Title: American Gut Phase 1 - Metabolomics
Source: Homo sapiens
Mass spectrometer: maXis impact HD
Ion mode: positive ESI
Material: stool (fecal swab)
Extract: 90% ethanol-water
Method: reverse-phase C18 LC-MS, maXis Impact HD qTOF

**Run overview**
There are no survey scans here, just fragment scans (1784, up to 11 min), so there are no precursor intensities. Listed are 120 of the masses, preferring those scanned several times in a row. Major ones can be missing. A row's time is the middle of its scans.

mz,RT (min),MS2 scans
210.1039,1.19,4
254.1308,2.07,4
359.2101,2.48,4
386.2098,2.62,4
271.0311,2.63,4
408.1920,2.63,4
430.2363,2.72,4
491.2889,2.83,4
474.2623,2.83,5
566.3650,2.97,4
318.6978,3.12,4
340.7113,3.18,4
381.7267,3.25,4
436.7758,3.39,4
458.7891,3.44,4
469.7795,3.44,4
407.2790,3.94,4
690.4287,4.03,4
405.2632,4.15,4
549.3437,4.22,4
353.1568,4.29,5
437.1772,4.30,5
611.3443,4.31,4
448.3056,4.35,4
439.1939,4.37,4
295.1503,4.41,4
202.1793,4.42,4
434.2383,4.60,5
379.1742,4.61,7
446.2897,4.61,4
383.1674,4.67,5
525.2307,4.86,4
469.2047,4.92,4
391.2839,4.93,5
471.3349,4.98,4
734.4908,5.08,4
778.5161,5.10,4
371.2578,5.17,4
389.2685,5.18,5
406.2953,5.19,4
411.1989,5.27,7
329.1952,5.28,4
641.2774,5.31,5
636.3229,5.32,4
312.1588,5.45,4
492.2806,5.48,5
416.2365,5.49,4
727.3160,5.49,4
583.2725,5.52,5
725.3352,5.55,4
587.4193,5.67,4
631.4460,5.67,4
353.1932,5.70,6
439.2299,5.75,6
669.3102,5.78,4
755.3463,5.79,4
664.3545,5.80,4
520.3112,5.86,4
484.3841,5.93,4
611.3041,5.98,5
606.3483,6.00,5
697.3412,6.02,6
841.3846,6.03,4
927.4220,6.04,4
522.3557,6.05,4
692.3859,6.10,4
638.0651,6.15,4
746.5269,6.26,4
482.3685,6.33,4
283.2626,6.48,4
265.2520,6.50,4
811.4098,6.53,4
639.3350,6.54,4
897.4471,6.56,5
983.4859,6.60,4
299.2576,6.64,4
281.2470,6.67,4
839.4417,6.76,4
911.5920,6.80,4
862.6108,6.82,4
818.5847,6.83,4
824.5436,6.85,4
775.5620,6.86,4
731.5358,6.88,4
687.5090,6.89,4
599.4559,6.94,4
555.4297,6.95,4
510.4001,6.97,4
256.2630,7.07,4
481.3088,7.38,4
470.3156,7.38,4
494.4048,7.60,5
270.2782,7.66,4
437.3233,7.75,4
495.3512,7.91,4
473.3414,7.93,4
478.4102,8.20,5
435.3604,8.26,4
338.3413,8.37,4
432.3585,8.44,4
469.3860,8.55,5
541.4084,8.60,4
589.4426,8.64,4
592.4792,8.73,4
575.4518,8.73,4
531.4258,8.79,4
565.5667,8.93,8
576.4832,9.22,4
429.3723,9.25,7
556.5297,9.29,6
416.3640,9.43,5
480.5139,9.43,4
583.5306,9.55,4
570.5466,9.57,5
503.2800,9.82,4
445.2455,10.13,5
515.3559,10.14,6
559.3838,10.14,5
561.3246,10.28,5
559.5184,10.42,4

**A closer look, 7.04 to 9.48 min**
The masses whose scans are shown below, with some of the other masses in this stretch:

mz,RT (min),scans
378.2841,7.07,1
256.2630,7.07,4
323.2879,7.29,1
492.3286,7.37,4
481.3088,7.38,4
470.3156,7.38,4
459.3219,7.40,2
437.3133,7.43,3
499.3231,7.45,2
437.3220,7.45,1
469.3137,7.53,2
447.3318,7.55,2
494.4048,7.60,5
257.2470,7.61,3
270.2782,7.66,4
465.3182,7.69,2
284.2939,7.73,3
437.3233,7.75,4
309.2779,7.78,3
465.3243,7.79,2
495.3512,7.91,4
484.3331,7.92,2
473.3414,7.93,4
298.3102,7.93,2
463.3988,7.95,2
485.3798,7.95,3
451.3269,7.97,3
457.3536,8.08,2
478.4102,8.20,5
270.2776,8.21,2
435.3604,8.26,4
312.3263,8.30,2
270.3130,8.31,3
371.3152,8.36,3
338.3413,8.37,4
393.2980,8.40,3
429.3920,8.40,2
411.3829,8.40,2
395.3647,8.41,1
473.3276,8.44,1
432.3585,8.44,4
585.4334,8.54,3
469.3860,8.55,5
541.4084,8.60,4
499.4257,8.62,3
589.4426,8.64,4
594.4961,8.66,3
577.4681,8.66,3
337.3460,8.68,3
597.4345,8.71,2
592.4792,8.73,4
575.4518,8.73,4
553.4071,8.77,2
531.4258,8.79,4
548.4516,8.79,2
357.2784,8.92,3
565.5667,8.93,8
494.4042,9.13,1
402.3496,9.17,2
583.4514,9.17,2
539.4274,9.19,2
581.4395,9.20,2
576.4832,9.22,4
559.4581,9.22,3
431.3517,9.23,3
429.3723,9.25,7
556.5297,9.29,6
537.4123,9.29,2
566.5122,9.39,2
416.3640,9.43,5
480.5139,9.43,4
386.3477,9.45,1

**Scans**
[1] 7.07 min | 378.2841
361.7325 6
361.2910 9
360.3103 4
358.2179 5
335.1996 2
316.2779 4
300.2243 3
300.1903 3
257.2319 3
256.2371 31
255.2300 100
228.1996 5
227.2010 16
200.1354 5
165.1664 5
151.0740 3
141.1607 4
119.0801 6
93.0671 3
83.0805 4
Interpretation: Ion C19H40NO6+, likely [M+NH4]+ of C19H36O6; structure open. This scan alone may not settle the call.
Annotated peaks:
  227.2010: C14H27O2+ loss of C5H13NO4
  255.2300: C16H31O2+ loss of C3H9NO4
Candidates for C19H36O6 [M+NH4]+, with the chance of each:
  3-[2-(2-dodecanoyloxyethoxy)ethoxy]propanoic acid, CCCCCCCCCCCC(=O)OCCOCCOCCC(=O)O 27%
  2-[2-(2-methoxy-2-oxoethoxy)ethoxy]ethyl dodecanoate, CCCCCCCCCCCC(=O)OCCOCCOCC(=O)OC 11%
  none of these 62%

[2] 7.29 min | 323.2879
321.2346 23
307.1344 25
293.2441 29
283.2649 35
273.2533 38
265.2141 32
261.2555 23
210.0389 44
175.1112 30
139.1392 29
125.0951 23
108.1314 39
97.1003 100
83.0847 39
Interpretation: Small ions: 97.1003 C7H13+, 83.0847 C6H11+. Formula: undetermined. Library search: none.

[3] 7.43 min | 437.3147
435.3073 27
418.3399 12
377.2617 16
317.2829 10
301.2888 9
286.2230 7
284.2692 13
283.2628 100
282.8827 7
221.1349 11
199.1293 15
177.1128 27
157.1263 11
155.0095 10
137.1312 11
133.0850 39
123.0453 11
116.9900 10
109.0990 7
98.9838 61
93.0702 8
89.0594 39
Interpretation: Tentative composition C28H41N2O2+. This scan alone may not settle the call.

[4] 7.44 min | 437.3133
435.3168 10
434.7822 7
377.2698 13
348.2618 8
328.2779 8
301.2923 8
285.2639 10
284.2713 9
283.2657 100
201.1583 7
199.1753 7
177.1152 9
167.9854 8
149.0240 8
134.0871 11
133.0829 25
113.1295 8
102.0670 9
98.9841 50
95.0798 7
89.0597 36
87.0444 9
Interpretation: Tentative composition C28H41N2O2+. This scan alone may not settle the call.

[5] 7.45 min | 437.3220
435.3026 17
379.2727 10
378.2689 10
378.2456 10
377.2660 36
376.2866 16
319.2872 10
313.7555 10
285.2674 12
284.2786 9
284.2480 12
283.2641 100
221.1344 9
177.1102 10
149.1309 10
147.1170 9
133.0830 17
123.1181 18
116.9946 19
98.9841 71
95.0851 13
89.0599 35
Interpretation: Small ions: 147.1170 C11H15+, 95.0851 C7H11+, 89.0599 C4H9O2+. Often a marker: 89.0599 (polyethylene glycol unit); isomers are possible. Formula: undetermined. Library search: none.

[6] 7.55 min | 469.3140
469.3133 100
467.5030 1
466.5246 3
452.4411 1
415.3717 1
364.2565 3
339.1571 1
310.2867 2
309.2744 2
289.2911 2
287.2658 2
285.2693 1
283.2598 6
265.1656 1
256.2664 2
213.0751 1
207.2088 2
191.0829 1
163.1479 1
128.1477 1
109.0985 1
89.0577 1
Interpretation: Tentative composition C24H46NaO7+. This ion alone may not settle the call.

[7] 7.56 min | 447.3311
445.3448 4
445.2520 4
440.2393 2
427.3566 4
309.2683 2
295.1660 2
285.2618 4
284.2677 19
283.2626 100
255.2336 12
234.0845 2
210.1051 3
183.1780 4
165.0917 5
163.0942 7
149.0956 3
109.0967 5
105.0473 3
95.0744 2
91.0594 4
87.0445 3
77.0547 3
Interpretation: Tentative composition C24H47O7+. This ion alone may not settle the call.
Annotated peaks:
  165.0917: C10H13O2+
  283.2626: C18H35O2+ loss of C6H12O5

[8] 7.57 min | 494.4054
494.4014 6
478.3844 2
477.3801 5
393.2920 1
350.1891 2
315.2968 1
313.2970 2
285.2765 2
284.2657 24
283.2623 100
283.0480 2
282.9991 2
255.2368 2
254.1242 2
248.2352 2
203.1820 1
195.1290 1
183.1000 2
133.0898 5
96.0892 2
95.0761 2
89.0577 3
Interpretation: The ion is C26H56NO7+. Much of the strong signal is not assigned to this ion.

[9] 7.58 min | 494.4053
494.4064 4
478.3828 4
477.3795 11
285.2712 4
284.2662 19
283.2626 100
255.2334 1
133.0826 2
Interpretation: The ion is C26H56NO7+. Much of the strong signal is not assigned to this ion.

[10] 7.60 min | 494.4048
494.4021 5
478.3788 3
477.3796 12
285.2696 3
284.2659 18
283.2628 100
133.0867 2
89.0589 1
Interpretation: The ion is C26H56NO7+. Much of the strong signal is not assigned to this ion.

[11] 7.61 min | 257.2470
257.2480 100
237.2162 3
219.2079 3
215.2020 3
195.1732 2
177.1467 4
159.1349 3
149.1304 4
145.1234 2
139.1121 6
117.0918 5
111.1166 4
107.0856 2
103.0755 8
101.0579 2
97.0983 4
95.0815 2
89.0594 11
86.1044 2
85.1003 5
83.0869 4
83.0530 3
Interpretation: The ion is C16H33O2+.

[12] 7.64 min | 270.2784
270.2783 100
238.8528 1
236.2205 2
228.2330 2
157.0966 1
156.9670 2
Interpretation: Tentative composition C17H36NO+.

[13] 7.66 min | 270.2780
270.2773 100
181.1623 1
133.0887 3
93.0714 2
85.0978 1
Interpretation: The ion is C17H36NO+. This scan alone may not settle the call.

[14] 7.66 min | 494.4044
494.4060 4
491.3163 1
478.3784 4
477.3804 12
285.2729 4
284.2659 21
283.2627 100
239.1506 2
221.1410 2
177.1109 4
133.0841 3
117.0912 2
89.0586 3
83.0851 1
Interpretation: The ion is C26H56NO7+. Much of the strong signal is not assigned to this ion.

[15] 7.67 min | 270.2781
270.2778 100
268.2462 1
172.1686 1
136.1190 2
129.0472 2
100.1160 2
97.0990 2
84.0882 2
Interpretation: Tentative composition C17H36NO+. This scan alone may not settle the call.

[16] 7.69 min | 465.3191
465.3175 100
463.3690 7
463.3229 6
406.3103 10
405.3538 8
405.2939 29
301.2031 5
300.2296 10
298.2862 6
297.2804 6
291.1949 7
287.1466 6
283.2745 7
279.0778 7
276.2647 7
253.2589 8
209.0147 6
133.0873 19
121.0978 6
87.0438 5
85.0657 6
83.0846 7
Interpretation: Tentative composition C27H45O6+. This scan alone may not settle the call.

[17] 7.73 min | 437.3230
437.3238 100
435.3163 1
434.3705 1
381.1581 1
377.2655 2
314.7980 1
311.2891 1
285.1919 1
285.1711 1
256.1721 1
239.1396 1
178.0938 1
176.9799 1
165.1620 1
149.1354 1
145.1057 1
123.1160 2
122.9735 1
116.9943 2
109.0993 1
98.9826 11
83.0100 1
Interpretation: Tentative composition C24H46NaO5+. This ion alone may not settle the call.

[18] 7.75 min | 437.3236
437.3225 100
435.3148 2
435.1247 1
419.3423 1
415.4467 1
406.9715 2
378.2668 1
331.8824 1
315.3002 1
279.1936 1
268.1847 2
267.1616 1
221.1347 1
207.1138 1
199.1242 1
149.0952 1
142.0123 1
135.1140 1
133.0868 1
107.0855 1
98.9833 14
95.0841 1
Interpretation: Tentative composition C24H46NaO5+. This ion alone may not settle the call.
Annotated peaks:
  107.0855: C8H11+
  149.0952: C10H13O+
  279.1936: C15H28NaO3+ loss of C9H18O2
  437.3225: precursor

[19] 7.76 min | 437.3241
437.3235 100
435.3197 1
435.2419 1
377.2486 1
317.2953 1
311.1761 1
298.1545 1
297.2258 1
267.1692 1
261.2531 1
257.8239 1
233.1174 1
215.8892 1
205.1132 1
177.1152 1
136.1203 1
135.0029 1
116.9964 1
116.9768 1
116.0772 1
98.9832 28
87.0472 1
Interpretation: Tentative composition C24H46NaO5+. This ion alone may not settle the call.

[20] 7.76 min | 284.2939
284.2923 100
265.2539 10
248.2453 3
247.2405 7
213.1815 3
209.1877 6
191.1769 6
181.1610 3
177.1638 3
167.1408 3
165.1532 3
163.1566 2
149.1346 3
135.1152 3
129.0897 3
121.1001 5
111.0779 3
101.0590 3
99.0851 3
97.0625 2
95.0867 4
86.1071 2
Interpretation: Tentative composition C18H38NO+.

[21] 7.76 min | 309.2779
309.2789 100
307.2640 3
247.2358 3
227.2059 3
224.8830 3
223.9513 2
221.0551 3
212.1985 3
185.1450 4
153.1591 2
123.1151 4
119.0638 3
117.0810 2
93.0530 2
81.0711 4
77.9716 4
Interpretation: Tentative composition C20H37O2+. This scan alone may not settle the call.

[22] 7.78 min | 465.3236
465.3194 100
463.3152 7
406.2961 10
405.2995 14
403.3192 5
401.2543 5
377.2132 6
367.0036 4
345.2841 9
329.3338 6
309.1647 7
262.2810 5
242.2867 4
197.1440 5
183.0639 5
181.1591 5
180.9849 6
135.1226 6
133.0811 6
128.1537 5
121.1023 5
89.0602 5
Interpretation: Tentative composition C27H45O6+. This scan alone may not settle the call.

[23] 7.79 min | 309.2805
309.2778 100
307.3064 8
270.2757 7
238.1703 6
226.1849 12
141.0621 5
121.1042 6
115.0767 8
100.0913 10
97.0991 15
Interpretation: Tentative composition C20H37O2+. This scan alone may not settle the call.

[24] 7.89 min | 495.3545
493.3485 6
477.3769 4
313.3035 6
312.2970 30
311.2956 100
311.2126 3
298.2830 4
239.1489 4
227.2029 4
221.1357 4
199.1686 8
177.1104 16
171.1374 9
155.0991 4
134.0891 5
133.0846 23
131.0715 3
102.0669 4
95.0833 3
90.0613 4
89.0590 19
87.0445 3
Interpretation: Tentative composition C24H52N2O6P+. This scan alone may not settle the call.
Annotated peaks:
  171.1374: C10H19O2+
  199.1686: C12H23O2+
  311.2956: C20H39O2+ loss of C4H13N2O4P

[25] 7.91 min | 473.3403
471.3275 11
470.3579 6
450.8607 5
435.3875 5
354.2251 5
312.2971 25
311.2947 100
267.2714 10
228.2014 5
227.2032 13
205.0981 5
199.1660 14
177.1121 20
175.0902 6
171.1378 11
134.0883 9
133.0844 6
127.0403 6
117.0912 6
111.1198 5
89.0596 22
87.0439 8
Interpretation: Tentatively Phylloquinone, CC(=CCC1=C(C)C(=O)c2ccccc2C1=O)CCCC(C)CCCC(C)CCCC(C)C or a related isomer (C31H46O2, [M+Na]+). This scan alone may not settle the call.
Annotated peaks:
  87.0439: C4H7O2+
  117.0912: C6H13O2+
  171.1378: C10H19O2+
  311.2947: C20H39O2+ loss of C11H7Na

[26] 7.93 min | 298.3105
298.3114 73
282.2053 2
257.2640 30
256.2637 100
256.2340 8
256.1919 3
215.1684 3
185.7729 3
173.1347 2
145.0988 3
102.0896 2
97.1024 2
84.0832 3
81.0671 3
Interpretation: Ion C19H40NO+, likely [M+H]+ of C19H39NO; structure open. This scan alone may not settle the call.
Annotated peaks:
  256.2637: C16H34NO+ loss of C3H6
  298.3114: precursor

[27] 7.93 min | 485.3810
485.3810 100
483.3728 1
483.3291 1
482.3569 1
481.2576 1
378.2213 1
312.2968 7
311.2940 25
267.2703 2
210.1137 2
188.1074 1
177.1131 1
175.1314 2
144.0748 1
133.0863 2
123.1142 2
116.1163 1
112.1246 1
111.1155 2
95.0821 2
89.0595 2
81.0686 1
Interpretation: Tentative composition C28H53O6+. This scan alone may not settle the call.
Annotated peaks:
  311.2940: C20H39O2+ loss of C8H14O4
  485.3810: precursor
Candidates for C28H52O6 [M+H]+, with the chance of each:
  C=C(C)C(=O)OCCOCCOCCOC(=O)CCCCCCCCCCCCCCCCC 15%
  none of these 85%

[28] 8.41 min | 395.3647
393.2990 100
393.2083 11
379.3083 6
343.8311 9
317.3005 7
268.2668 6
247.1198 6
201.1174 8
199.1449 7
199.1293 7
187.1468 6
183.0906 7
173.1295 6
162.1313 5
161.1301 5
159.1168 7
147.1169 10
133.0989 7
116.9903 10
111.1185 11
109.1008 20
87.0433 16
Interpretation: Tentative composition C29H47+. This scan alone may not settle the call. Much of the strong signal is not assigned to this ion.

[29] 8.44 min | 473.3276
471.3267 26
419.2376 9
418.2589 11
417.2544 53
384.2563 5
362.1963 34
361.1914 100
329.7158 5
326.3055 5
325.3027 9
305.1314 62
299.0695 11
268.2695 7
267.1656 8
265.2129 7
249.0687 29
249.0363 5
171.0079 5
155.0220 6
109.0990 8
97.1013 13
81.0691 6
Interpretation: Tentative composition C29H45O5+. This scan alone may not settle the call. Much of the strong signal is not assigned to this ion.

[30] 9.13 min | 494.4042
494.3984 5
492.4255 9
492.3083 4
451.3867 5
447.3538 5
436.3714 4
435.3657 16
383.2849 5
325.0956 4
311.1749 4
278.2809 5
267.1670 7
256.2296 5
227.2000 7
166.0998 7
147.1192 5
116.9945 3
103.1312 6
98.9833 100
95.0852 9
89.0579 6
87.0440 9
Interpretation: Small ions: 95.0852 C7H11+, 87.0440 C4H7O2+. Formula: undetermined. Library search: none.

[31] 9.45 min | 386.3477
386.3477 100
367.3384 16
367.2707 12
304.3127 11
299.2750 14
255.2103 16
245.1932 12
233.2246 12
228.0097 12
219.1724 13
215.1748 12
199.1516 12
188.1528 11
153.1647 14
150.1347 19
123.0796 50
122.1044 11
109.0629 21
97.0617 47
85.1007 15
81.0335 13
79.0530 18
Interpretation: Small ions: 85.1007 C6H13+. Formula: undetermined. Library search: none.

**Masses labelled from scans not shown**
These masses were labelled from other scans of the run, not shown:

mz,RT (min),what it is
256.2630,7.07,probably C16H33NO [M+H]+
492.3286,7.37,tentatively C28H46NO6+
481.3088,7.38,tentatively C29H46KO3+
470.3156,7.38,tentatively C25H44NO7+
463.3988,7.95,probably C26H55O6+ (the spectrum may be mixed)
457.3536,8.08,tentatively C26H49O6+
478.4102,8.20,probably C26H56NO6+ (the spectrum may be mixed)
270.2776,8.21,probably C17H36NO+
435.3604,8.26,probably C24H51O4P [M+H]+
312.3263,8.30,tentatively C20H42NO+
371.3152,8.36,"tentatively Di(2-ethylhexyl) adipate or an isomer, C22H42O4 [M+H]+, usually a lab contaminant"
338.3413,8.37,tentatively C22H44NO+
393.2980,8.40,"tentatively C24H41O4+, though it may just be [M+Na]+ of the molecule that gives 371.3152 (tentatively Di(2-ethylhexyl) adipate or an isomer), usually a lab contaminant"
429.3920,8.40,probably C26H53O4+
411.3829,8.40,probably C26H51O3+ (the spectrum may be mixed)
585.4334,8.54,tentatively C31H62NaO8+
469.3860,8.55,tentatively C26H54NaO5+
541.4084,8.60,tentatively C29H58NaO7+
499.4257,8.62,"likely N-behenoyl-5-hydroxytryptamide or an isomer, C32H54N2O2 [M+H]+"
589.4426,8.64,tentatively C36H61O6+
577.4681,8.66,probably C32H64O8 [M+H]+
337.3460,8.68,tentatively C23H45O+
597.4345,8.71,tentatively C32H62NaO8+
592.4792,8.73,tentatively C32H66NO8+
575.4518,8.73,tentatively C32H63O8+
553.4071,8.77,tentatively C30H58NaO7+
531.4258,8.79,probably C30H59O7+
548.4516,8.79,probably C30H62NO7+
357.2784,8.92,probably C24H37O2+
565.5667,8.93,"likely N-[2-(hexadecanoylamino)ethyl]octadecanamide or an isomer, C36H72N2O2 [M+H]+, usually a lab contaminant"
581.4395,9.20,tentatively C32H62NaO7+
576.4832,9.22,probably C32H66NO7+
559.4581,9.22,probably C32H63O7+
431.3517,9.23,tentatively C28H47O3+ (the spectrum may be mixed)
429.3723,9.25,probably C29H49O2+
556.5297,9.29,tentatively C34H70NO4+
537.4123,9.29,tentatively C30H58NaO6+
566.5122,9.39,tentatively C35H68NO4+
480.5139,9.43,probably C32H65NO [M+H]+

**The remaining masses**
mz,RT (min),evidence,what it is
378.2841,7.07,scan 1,probably C19H36O6 [M+NH4]+
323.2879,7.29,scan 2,unknown
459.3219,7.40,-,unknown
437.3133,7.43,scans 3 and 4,tentatively C28H41N2O2+
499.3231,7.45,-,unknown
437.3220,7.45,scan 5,unknown
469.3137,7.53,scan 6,tentatively C24H46NaO7+
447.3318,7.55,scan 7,tentatively C24H47O7+
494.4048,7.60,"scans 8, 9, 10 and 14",probably C26H56NO7+ (the spectrum may be mixed)
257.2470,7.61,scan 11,probably C16H33O2+
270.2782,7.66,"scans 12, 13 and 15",tentatively C17H36NO+
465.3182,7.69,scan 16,tentatively C27H45O6+
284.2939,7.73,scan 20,tentatively C18H38NO+
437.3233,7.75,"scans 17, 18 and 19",tentatively C24H46NaO5+
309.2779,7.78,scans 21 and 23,tentatively C20H37O2+
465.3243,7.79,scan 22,tentatively C27H45O6+
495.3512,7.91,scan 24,tentatively C24H52N2O6P+
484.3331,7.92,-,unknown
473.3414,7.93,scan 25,"tentatively Phylloquinone or an isomer, C31H46O2 [M+Na]+"
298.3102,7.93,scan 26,probably C19H39NO [M+H]+
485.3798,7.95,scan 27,tentatively C28H53O6+
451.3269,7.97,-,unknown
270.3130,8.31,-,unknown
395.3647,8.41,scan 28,tentatively C29H47+ (the spectrum may be mixed)
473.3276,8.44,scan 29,tentatively C29H45O5+ (the spectrum may be mixed)
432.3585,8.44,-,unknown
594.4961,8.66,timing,probably [M+NH4]+ of the molecule that gives 577.4681 (C32H64O8)
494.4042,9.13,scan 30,unknown
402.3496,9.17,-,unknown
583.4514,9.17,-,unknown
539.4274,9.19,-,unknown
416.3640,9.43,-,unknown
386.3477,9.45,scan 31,unknown

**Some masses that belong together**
- At 8.66 min, 2 masses probably come from one molecule, C32H64O8: 577.4681 [M+H]+ and 594.4961 [M+NH4]+.